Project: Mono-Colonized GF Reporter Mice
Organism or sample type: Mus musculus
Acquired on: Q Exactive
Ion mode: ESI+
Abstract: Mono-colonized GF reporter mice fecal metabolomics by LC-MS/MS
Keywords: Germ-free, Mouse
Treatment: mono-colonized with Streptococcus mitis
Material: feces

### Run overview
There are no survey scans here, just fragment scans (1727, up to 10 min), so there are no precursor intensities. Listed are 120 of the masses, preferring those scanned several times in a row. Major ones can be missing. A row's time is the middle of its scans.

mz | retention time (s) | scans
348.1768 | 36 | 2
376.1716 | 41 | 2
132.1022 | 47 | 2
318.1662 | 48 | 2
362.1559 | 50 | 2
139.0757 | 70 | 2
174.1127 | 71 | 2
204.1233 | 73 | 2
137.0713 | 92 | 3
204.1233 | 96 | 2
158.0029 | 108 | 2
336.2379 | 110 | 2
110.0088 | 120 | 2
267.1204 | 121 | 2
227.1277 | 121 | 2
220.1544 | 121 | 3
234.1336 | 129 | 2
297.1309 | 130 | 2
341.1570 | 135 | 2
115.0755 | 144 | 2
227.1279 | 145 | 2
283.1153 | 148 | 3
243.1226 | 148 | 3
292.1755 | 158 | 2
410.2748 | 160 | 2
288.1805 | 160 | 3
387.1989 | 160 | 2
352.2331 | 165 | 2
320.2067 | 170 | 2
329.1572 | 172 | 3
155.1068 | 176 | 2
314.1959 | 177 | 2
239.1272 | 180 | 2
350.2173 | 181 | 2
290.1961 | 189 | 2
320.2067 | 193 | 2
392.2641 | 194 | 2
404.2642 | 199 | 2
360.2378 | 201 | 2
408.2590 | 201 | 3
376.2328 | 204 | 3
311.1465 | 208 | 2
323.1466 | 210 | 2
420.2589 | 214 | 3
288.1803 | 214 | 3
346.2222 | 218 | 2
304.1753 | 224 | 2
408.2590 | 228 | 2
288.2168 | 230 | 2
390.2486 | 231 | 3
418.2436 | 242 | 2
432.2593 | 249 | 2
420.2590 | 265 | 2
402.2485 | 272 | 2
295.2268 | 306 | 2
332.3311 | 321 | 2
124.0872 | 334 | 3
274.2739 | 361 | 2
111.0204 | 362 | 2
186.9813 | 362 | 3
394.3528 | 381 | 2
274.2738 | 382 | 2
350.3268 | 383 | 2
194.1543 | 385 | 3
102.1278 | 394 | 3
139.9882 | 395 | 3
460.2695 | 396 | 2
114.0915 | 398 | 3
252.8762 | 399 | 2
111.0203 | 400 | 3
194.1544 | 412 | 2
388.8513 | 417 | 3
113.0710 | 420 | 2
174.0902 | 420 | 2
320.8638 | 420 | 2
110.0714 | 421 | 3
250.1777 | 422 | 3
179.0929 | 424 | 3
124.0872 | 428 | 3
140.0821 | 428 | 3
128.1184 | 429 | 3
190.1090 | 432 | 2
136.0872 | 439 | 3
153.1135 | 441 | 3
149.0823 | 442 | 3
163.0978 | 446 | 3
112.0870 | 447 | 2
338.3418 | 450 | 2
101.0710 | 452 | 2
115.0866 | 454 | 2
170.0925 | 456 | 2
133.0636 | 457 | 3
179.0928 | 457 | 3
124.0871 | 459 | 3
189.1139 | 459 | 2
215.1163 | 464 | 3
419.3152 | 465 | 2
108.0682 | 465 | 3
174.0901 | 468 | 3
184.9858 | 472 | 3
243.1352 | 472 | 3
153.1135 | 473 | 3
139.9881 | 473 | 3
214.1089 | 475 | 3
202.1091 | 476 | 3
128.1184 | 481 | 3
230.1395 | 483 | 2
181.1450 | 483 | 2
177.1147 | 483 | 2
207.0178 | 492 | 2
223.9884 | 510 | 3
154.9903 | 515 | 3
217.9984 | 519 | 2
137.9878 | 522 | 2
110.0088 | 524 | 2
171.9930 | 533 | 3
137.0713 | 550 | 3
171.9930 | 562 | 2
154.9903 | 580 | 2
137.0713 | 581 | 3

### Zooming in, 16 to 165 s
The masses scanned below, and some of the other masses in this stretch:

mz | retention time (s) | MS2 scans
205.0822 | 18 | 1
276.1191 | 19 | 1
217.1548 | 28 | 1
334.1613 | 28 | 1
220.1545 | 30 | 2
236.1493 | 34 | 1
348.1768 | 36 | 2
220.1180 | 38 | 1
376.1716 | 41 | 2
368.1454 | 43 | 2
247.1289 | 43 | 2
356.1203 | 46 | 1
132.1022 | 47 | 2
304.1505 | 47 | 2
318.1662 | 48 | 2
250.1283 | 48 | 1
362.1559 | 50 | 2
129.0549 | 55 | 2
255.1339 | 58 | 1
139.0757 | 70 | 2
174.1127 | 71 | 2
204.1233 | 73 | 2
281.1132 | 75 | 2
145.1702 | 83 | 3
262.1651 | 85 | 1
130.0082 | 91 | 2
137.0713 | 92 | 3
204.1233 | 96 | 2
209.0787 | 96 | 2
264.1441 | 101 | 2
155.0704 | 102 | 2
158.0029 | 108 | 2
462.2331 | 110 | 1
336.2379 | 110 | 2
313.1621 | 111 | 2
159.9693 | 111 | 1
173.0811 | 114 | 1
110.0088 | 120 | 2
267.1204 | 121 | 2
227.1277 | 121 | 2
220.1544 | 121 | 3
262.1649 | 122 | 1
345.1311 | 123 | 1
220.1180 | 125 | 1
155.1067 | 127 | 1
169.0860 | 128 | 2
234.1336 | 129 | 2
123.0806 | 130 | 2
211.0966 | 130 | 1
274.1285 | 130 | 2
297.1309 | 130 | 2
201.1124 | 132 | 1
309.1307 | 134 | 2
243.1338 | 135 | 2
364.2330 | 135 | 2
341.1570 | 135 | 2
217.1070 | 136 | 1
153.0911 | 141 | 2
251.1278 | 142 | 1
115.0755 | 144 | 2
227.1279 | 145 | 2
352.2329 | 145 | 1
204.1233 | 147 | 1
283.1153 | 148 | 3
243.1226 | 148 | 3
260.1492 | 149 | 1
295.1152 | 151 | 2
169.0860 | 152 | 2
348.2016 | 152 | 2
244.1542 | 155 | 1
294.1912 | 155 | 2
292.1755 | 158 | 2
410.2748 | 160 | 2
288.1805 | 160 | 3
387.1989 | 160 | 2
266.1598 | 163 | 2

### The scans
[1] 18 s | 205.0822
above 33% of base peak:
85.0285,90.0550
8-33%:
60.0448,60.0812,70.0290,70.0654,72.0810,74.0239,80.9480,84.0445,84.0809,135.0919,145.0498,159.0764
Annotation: The ion is C7H13N2O5+. (p = 1.00).
Peak formulas, by exact mass:
  60.0448: C2H6NO+
  60.0812: C3H10N+
  70.0290: C3H4NO+
  70.0654: C4H8N+
  72.0810: C4H10N+
  74.0239: C2H4NO2+
  84.0445: C4H6NO+
  84.0809: C5H10N+
  85.0285: C4H5O2+
  90.0550: C3H8NO2+
  145.0498: C6H9O4+ (CH4N2O lost)
  159.0764: C6H11N2O3+ (CH2O2 lost)

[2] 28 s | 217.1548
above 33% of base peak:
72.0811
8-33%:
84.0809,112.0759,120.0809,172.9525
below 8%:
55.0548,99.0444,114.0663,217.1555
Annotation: Likely formula C10H20N2O3 ([M+H]+, ion C10H21N2O3+). (p = 0.97). Class: Carboxylic acids and derivatives.
Peak formulas, by exact mass:
  55.0548: C4H7+
  72.0811: C4H10N+
  84.0809: C5H10N+
  99.0444: C5H7O2+
  112.0759: C6H10NO+
  120.0809: C8H10N+
  217.1555: C10H21N2O3+ precursor

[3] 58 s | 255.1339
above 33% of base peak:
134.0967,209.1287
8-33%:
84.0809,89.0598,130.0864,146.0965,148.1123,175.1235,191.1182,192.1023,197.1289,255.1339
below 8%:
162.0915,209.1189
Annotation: Likely formula C12H18N2O4 ([M+H]+, ion C12H19N2O4+). (p = 0.95).
Peak formulas, by exact mass:
  84.0809: C5H10N+
  89.0598: C4H9O2+
  130.0864: C6H12NO2+
  134.0967: C9H12N+
  146.0965: C10H12N+
  148.1123: C10H14N+
  162.0915: C10H12NO+ (C2H7NO3 lost)
  175.1235: C11H15N2+ (CH4O4 lost)
  191.1182: C11H15N2O+ (CH2O2 + H2O lost)
  192.1023: C11H14NO2+ (CH5NO2 lost)
  197.1289: C10H17N2O2+ (C2H2O2 lost)
  209.1287: C11H17N2O2+ (CH2O2 lost)
  255.1339: C12H19N2O4+ precursor
Ranked candidates for C12H18N2O4 [M+H]+:
  pyrraline, NC(CCCCn1c(C=O)ccc1CO)C(=O)O: 9%
  NC(CCCCn1cccc1C(=O)CO)C(=O)O (in silico): 5%
  other: 86%

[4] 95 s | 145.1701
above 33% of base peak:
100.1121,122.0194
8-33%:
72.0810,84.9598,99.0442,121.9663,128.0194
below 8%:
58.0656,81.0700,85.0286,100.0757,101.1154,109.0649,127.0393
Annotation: Likely formula C8H20N2 ([M+H]+, ion C8H21N2+). (p = 0.91). Class: Organonitrogen compounds.
Peak formulas, by exact mass:
  58.0656: C3H8N+ (C5H13N lost)
  72.0810: C4H10N+ (C4H11N lost)
  100.1121: C6H14N+ (C2H7N lost)

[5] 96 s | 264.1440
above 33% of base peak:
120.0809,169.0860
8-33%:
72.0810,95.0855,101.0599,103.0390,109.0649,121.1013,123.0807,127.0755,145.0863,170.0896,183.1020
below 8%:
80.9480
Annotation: The ion is C11H22NO6+. (p = 0.99).
Peak formulas, by exact mass:
  95.0855: C7H11+
  101.0599: C5H9O2+
  103.0390: C4H7O3+
  109.0649: C7H9O+
  121.1013: C9H13+
  127.0755: C7H11O2+
  145.0863: C7H13O3+
  169.0860: C9H13O3+
  183.1020: C10H15O3+

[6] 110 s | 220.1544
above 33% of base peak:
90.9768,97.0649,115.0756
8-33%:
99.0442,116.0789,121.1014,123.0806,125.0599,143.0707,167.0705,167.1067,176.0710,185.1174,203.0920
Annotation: Likely formula C10H18O4 ([M+NH4]+, ion C10H22NO4+). (p = 0.96).
Peak formulas, by exact mass:
  97.0649: C6H9O+
  99.0442: C5H7O2+
  115.0756: C6H11O2+
  121.1014: C9H13+
  125.0599: C7H9O2+
  143.0707: C7H11O3+
  167.1067: C10H15O2+ (2 H2O + NH3 lost)
  185.1174: C10H17O3+ (H2O + NH3 lost)

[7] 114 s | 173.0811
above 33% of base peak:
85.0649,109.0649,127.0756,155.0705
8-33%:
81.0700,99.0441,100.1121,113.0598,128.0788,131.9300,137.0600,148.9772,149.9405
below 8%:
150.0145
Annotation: The ion is C8H13O4+. (p = 1.00).
Peak formulas, by exact mass:
  81.0700: C6H9+ (C2H4O4 lost)
  85.0649: C5H9O+ (C3H4O3 lost)
  99.0441: C5H7O2+ (C3H6O2 lost)
  109.0649: C7H9O+ (CH2O2 + H2O lost)
  113.0598: C6H9O2+ (C2H4O2 lost)
  127.0756: C7H11O2+ (CH2O2 lost)
  137.0600: C8H9O2+ (2 H2O lost)
  155.0705: C8H11O3+ (H2O lost)

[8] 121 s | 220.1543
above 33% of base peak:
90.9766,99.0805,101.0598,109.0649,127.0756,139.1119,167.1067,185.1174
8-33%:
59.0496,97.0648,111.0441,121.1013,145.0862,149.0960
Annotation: Likely formula C10H18O4 ([M+NH4]+, ion C10H22NO4+). (p = 0.98).
Peak formulas, by exact mass:
  59.0496: C3H7O+
  97.0648: C6H9O+
  99.0805: C6H11O+
  101.0598: C5H9O2+
  109.0649: C7H9O+
  111.0441: C6H7O2+
  121.1013: C9H13+
  127.0756: C7H11O2+
  139.1119: C9H15O+
  145.0862: C7H13O3+ (C3H9NO lost)
  149.0960: C10H13O+
  167.1067: C10H15O2+ (2 H2O + NH3 lost)
  185.1174: C10H17O3+ (H2O + NH3 lost)

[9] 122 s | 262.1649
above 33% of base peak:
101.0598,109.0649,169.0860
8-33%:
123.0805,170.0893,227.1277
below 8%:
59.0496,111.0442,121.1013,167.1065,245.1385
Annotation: Likely formula C12H20O5 ([M+NH4]+, ion C12H24NO5+). (p = 0.98).
Peak formulas, by exact mass:
  59.0496: C3H7O+
  101.0598: C5H9O2+
  109.0649: C7H9O+
  111.0442: C6H7O2+
  121.1013: C9H13+
  167.1065: C10H15O2+
  169.0860: C9H13O3+
  227.1277: C12H19O4+ (H2O + NH3 lost)
  245.1385: C12H21O5+ (NH3 lost)

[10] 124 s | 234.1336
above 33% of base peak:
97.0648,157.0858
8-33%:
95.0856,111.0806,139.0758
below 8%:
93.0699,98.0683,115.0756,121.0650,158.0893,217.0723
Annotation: Likely formula C10H16O5 ([M+NH4]+, ion C10H20NO5+). (p = 0.95). Class: Lactones.
Peak formulas, by exact mass:
  93.0699: C7H9+
  95.0856: C7H11+
  97.0648: C6H9O+
  111.0806: C7H11O+
  115.0756: C6H11O2+
  121.0650: C8H9O+
  139.0758: C8H11O2+
  157.0858: C8H13O3+ (C2H7NO2 lost)

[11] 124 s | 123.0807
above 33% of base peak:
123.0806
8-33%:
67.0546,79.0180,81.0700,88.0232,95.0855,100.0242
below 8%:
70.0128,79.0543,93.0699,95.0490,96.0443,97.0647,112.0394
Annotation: Likely formula C8H10O ([M+H]+, ion C8H11O+). (p = 0.93).
Peak formulas, by exact mass:
  67.0546: C5H7+ (C3H4O lost)
  79.0180: C5H3O+ (C3H8 lost)
  79.0543: C6H7+ (C2H4O lost)
  81.0700: C6H9+ (C2H2O lost)
  93.0699: C7H9+ (CH2O lost)
  95.0490: C6H7O+ (C2H4 lost)
  95.0855: C7H11+ (CO lost)
  97.0647: C6H9O+ (C2H2 lost)

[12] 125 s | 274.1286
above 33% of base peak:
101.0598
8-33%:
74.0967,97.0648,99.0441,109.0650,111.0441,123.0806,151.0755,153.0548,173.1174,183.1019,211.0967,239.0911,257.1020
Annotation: The ion is C12H20NO6+. (p = 0.99).
Peak formulas, by exact mass:
  97.0648: C6H9O+
  99.0441: C5H7O2+
  101.0598: C5H9O2+
  109.0650: C7H9O+
  111.0441: C6H7O2+
  151.0755: C9H11O2+
  153.0548: C8H9O3+
  173.1174: C9H17O3+
  183.1019: C10H15O3+ (C2H5NO3 lost)
  211.0967: C11H15O4+ (CH5NO2 lost)
  239.0911: C12H15O5+ (H2O + NH3 lost)
  257.1020: C12H17O6+ (NH3 lost)

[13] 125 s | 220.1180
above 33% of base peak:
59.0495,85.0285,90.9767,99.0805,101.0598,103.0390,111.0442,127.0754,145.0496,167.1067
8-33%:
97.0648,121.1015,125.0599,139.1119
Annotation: Likely formula C9H14O5 ([M+NH4]+, ion C9H18NO5+). (p = 0.98).
Peak formulas, by exact mass:
  59.0495: C3H7O+
  85.0285: C4H5O2+
  97.0648: C6H9O+
  99.0805: C6H11O+
  101.0598: C5H9O2+
  103.0390: C4H7O3+
  111.0442: C6H7O2+
  125.0599: C7H9O2+
  127.0754: C7H11O2+ (C2H7NO3 lost)
  145.0496: C6H9O4+ (C3H9NO lost)

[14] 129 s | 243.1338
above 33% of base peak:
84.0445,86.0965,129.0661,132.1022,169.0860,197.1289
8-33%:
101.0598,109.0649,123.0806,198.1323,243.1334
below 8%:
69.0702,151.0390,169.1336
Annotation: Likely formula C11H18N2O4 ([M+H]+, ion C11H19N2O4+). (p = 0.89). Class: Carboxylic acids and derivatives.
Peak formulas, by exact mass:
  69.0702: C5H9+
  84.0445: C4H6NO+
  86.0965: C5H12N+
  101.0598: C5H9O2+
  109.0649: C7H9O+
  129.0661: C5H9N2O2+
  132.1022: C6H14NO2+
  151.0390: C8H7O3+
  169.0860: C9H13O3+ (C2H6N2O lost)
  169.1336: C9H17N2O+ (C2H2O3 lost)
  197.1289: C10H17N2O2+ (CH2O2 lost)
  243.1334: C11H19N2O4+ precursor
Ranked candidates for C11H18N2O4 [M+H]+:
  Pyroglutamylleucine, CC(C)CC(NC(=O)C1CCC(=O)N1)C(=O)O: 13%
  CC(C)CC1NC(=O)C(CCC(=O)O)NC1=O: 3%
  other: 84%

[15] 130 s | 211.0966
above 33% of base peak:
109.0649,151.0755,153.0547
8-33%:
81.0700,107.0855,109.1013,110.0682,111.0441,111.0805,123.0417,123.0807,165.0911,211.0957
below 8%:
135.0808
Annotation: The ion is C11H15O4+. Possibly formed in the source. (p = 1.00).
Peak formulas, by exact mass:
  81.0700: C6H9+
  107.0855: C8H11+
  109.0649: C7H9O+
  109.1013: C8H13+
  111.0441: C6H7O2+
  111.0805: C7H11O+
  135.0808: C9H11O+ (C2H4O3 lost)
  151.0755: C9H11O2+ (C2H4O2 lost)
  153.0547: C8H9O3+ (C3H6O lost)
  165.0911: C10H13O2+ (CH2O2 lost)
  211.0957: C11H15O4+ precursor

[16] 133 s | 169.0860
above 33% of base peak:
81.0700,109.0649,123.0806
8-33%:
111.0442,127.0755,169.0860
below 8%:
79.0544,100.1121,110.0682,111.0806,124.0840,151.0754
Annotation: The ion is C9H13O3+. Possibly formed in the source. (p = 1.00).
Peak formulas, by exact mass:
  79.0544: C6H7+ (C3H6O3 lost)
  81.0700: C6H9+ (C3H4O3 lost)
  109.0649: C7H9O+ (C2H4O2 lost)
  111.0442: C6H7O2+ (C3H6O lost)
  111.0806: C7H11O+ (C2H2O2 lost)
  127.0755: C7H11O2+ (C2H2O lost)
  151.0754: C9H11O2+ (H2O lost)
  169.0860: C9H13O3+ precursor

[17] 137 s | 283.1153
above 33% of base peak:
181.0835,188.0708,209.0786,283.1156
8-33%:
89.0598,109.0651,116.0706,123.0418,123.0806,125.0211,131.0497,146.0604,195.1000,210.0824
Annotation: Likely formula C12H20O6 ([M+Na]+, ion C12H20NaO6+). (p = 0.91).
Peak formulas, by exact mass:
  89.0598: C4H9O2+
  109.0651: C7H9O+
  123.0418: C5H8NaO2+
  125.0211: C4H6NaO3+
  131.0497: C9H7O+
  181.0835: C8H14NaO3+
  195.1000: C9H16NaO3+ (C3H4O3 lost)
  209.0786: C9H14NaO4+ (C3H6O2 lost)
  283.1156: C12H20NaO6+ precursor

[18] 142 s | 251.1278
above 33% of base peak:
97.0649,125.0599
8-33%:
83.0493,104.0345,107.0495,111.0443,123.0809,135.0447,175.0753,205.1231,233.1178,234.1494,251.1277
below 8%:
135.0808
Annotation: The ion is C14H19O4+. (p = 1.00).
Peak formulas, by exact mass:
  83.0493: C5H7O+
  97.0649: C6H9O+
  107.0495: C7H7O+
  111.0443: C6H7O2+
  125.0599: C7H9O2+
  135.0447: C8H7O2+
  135.0808: C9H11O+
  175.0753: C11H11O2+ (C3H8O2 lost)
  205.1231: C13H17O2+ (CH2O2 lost)
  233.1178: C14H17O3+ (H2O lost)
  251.1277: C14H19O4+ precursor

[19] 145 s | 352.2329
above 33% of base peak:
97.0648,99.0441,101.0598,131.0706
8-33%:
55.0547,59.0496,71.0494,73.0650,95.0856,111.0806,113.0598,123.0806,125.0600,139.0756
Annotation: Likely formula C16H30O7 ([M+NH4]+, ion C16H34NO7+). (p = 0.94). Class: Organooxygen compounds.
Peak formulas, by exact mass:
  55.0547: C4H7+
  59.0496: C3H7O+
  71.0494: C4H7O+
  73.0650: C4H9O+
  95.0856: C7H11+
  97.0648: C6H9O+
  99.0441: C5H7O2+
  101.0598: C5H9O2+
  111.0806: C7H11O+
  113.0598: C6H9O2+
  125.0600: C7H9O2+
  131.0706: C6H11O3+
  139.0756: C8H11O2+

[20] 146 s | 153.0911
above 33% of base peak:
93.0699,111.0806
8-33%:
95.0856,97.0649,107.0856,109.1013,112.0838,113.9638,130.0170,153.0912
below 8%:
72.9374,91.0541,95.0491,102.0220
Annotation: The ion is C9H13O2+. (p = 0.99).
Peak formulas, by exact mass:
  91.0541: C7H7+ (C2H6O2 lost)
  93.0699: C7H9+ (C2H4O2 lost)
  95.0491: C6H7O+ (C3H6O lost)
  95.0856: C7H11+ (C2H2O2 lost)
  97.0649: C6H9O+ (C3H4O lost)
  107.0856: C8H11+ (CH2O2 lost)
  109.1013: C8H13+ (CO2 lost)
  111.0806: C7H11O+ (C2H2O lost)
  153.0912: C9H13O2+ precursor

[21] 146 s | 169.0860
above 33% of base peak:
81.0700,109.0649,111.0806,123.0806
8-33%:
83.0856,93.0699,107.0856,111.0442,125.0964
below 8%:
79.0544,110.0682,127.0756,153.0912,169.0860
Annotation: The ion is C9H13O3+. (p = 1.00).
Peak formulas, by exact mass:
  79.0544: C6H7+ (C3H6O3 lost)
  81.0700: C6H9+ (C3H4O3 lost)
  83.0856: C6H11+ (C3H2O3 lost)
  93.0699: C7H9+ (C2H4O3 lost)
  107.0856: C8H11+ (CH2O3 lost)
  109.0649: C7H9O+ (C2H4O2 lost)
  111.0442: C6H7O2+ (C3H6O lost)
  111.0806: C7H11O+ (C2H2O2 lost)
  125.0964: C8H13O+ (CO2 lost)
  127.0756: C7H11O2+ (C2H2O lost)
  169.0860: C9H13O3+ precursor

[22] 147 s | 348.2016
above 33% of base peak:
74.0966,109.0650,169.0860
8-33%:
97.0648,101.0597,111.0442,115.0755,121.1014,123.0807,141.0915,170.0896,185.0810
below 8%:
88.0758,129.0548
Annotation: The ion is C16H30NO7+. (p = 0.97).
Peak formulas, by exact mass:
  97.0648: C6H9O+
  101.0597: C5H9O2+
  109.0650: C7H9O+
  111.0442: C6H7O2+
  115.0755: C6H11O2+
  121.1014: C9H13+
  129.0548: C6H9O3+
  141.0915: C8H13O2+
  169.0860: C9H13O3+
  185.0810: C9H13O4+

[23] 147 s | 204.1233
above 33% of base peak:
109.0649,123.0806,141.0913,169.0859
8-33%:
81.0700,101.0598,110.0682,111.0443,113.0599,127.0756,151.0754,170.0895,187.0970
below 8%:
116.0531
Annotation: The ion is C9H18NO4+. (p = 1.00). Class: Lactones.
Peak formulas, by exact mass:
  81.0700: C6H9+
  101.0598: C5H9O2+
  109.0649: C7H9O+
  111.0443: C6H7O2+
  113.0599: C6H9O2+ (C3H9NO2 lost)
  127.0756: C7H11O2+ (C2H7NO2 lost)
  141.0913: C8H13O2+ (CH5NO2 lost)
  151.0754: C9H11O2+ (2 H2O + NH3 lost)
  169.0859: C9H13O3+ (H2O + NH3 lost)
  187.0970: C9H15O4+ (NH3 lost)

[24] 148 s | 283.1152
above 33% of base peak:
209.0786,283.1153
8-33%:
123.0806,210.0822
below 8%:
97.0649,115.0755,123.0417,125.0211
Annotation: Likely formula C12H20O6 ([M+Na]+, ion C12H20NaO6+). (p = 0.93).
Peak formulas, by exact mass:
  97.0649: C6H9O+
  115.0755: C6H11O2+
  123.0417: C5H8NaO2+
  125.0211: C4H6NaO3+
  209.0786: C9H14NaO4+ (C3H6O2 lost)
  283.1153: C12H20NaO6+ precursor

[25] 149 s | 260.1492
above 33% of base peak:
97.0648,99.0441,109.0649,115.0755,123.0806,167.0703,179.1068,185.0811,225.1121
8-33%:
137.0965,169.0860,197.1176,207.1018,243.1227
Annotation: The ion is C12H22NO5+. (p = 1.00).
Peak formulas, by exact mass:
  97.0648: C6H9O+
  99.0441: C5H7O2+
  109.0649: C7H9O+
  115.0755: C6H11O2+
  137.0965: C9H13O+
  167.0703: C9H11O3+
  169.0860: C9H13O3+ (C3H9NO2 lost)
  179.1068: C11H15O2+
  185.0811: C9H13O4+ (C3H9NO lost)
  197.1176: C11H17O3+ (CH5NO2 lost)
  207.1018: C12H15O3+ (2 H2O + NH3 lost)
  225.1121: C12H17O4+ (H2O + NH3 lost)
  243.1227: C12H19O5+ (NH3 lost)

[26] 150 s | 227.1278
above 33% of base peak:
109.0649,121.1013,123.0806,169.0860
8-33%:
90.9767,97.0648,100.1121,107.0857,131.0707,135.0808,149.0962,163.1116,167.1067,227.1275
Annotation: The ion is C12H19O4+. (p = 1.00).
Peak formulas, by exact mass:
  97.0648: C6H9O+
  107.0857: C8H11+
  109.0649: C7H9O+
  121.1013: C9H13+
  131.0707: C6H11O3+ (C6H8O lost)
  135.0808: C9H11O+ (C3H8O3 lost)
  149.0962: C10H13O+ (C2H6O3 lost)
  163.1116: C11H15O+ (CH2O2 + H2O lost)
  167.1067: C10H15O2+ (C2H4O2 lost)
  169.0860: C9H13O3+ (C3H6O lost)
  227.1275: C12H19O4+ precursor

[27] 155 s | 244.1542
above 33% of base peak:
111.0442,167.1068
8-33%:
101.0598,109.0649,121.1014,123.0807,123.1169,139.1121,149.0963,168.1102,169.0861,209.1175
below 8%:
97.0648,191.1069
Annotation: The ion is C12H22NO4+. (p = 1.00).
Peak formulas, by exact mass:
  97.0648: C6H9O+
  101.0598: C5H9O2+
  109.0649: C7H9O+
  111.0442: C6H7O2+
  121.1014: C9H13+
  123.1169: C9H15+
  139.1121: C9H15O+
  149.0963: C10H13O+
  167.1068: C10H15O2+ (C2H7NO2 lost)
  169.0861: C9H13O3+ (C3H9NO lost)
  191.1069: C12H15O2+ (2 H2O + NH3 lost)
  209.1175: C12H17O3+ (H2O + NH3 lost)

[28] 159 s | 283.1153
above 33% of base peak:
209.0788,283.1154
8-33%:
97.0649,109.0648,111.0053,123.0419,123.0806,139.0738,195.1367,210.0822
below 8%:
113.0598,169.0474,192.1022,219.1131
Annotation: Likely formula C12H20O6 ([M+Na]+, ion C12H20NaO6+). (p = 0.91).
Peak formulas, by exact mass:
  97.0649: C6H9O+
  109.0648: C7H9O+
  111.0053: C3H4NaO3+
  113.0598: C6H9O2+
  123.0419: C5H8NaO2+
  139.0738: C6H12NaO2+
  169.0474: C6H10NaO4+
  195.1367: C10H20NaO2+ (C2O4 lost)
  209.0788: C9H14NaO4+ (C3H6O2 lost)
  283.1154: C12H20NaO6+ precursor

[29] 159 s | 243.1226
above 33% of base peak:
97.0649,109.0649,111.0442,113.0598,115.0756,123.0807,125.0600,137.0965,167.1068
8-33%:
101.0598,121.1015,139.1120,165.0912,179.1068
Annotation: Likely formula C12H18O5 ([M+H]+, ion C12H19O5+). (p = 0.84).
Peak formulas, by exact mass:
  97.0649: C6H9O+
  101.0598: C5H9O2+
  109.0649: C7H9O+
  111.0442: C6H7O2+
  113.0598: C6H9O2+
  115.0756: C6H11O2+
  121.1015: C9H13+
  125.0600: C7H9O2+
  137.0965: C9H13O+
  139.1120: C9H15O+
  165.0912: C10H13O2+ (C2H6O3 lost)
  167.1068: C10H15O2+ (C2H4O3 lost)
  179.1068: C11H15O2+ (CH2O2 + H2O lost)

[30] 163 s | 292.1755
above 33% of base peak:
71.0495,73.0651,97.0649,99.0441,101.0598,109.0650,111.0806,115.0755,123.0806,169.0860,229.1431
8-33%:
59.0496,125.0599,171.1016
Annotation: Best ion formula, uncertain: C13H26NO6+. (p = 0.79).
Peak formulas, by exact mass:
  59.0496: C3H7O+
  71.0495: C4H7O+
  73.0651: C4H9O+
  97.0649: C6H9O+
  99.0441: C5H7O2+
  101.0598: C5H9O2+
  109.0650: C7H9O+
  111.0806: C7H11O+
  115.0755: C6H11O2+
  125.0599: C7H9O2+
  171.1016: C9H15O3+
  229.1431: C12H21O4+ (CH5NO2 lost)

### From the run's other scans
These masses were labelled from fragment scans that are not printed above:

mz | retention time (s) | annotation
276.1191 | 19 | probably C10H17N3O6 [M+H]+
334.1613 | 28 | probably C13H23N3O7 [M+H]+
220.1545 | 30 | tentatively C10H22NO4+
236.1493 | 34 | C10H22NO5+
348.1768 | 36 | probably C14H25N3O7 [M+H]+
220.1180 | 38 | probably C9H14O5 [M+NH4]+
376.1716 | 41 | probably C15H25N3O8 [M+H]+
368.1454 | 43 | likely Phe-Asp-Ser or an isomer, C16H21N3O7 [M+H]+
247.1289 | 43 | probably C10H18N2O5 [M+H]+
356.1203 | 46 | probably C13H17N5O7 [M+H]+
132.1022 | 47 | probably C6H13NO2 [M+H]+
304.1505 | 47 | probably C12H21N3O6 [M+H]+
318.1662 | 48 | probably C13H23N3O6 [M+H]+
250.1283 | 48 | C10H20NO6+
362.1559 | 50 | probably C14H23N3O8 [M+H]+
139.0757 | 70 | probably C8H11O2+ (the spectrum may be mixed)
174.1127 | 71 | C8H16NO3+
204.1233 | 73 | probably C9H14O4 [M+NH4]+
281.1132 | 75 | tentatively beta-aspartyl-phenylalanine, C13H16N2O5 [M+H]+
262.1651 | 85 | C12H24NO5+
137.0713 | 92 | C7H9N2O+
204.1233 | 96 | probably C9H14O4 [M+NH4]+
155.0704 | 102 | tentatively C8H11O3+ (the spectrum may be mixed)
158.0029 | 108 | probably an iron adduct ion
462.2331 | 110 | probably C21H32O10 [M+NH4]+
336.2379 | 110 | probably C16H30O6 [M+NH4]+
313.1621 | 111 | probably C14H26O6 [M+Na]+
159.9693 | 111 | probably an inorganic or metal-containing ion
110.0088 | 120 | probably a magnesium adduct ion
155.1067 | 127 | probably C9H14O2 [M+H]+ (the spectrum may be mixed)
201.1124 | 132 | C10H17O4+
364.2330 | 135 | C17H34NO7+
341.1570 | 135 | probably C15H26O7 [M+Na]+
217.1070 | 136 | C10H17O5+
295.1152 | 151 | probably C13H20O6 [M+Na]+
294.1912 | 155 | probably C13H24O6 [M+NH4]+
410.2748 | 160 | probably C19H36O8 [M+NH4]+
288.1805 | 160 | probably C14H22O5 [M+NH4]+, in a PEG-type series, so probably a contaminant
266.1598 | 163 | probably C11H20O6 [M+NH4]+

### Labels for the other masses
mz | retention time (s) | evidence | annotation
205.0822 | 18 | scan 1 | C7H13N2O5+
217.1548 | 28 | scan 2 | probably C10H20N2O3 [M+H]+
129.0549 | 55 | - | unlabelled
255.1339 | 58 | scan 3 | probably C12H18N2O4 [M+H]+
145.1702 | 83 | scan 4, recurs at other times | probably C8H20N2 [M+H]+ (perhaps background, or a peak's tail)
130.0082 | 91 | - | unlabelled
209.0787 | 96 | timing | probably [M+Na]+ of the molecule that gives 204.1233 (C9H14O4)
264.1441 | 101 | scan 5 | C11H22NO6+
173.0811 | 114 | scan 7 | C8H13O4+
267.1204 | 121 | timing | probably [M+Na]+ of the molecule that gives 262.1649 (C12H20O5)
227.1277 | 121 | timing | probably [M+H-H2O]+ of the molecule that gives 262.1649 (C12H20O5)
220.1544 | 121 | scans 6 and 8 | probably C10H18O4 [M+NH4]+
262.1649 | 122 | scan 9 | probably C12H20O5 [M+NH4]+
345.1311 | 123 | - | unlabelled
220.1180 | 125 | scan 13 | probably C9H14O5 [M+NH4]+
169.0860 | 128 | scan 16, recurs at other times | C9H13O3+ (perhaps background, or a peak's tail)
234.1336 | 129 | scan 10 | probably C10H16O5 [M+NH4]+
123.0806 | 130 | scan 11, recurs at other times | probably C8H10O [M+H]+ (perhaps background, or a peak's tail)
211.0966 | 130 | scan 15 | C11H15O4+
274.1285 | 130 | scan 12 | C12H20NO6+
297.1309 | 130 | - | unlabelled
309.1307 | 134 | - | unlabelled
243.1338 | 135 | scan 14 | probably C11H18N2O4 [M+H]+
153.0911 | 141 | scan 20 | C9H13O2+
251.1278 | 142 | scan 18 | C14H19O4+
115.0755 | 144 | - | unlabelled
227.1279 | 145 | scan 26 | C12H19O4+
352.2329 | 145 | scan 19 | probably C16H30O7 [M+NH4]+
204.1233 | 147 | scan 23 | C9H18NO4+, in a PEG-type series, so probably a contaminant
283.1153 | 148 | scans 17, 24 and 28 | probably C12H20O6 [M+Na]+
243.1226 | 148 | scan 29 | probably C12H18O5 [M+H]+
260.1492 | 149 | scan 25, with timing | probably [M+NH4]+ of the molecule that gives 243.1226 (C12H18O5)
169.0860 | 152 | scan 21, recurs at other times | C9H13O3+ (perhaps background, or a peak's tail)
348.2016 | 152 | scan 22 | C16H30NO7+, in a PEG-type series, so probably a contaminant
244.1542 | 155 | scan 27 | C12H22NO4+, in a PEG-type series, so probably a contaminant
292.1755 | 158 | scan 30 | tentatively C13H26NO6+, in a PEG-type series, so probably a contaminant
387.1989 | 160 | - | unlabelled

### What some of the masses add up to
- At 96 s, 2 masses probably come from one molecule, C9H14O4: 204.1233 [M+NH4]+ and 209.0787 [M+Na]+.
- At 122 s, 3 masses probably come from one molecule, C12H20O5: 262.1649 [M+NH4]+, 267.1204 [M+Na]+ and 227.1277 [M+H-H2O]+.
- At 148 s, 2 masses probably come from one molecule, C12H18O5: 243.1226 [M+H]+ and 260.1492 [M+NH4]+.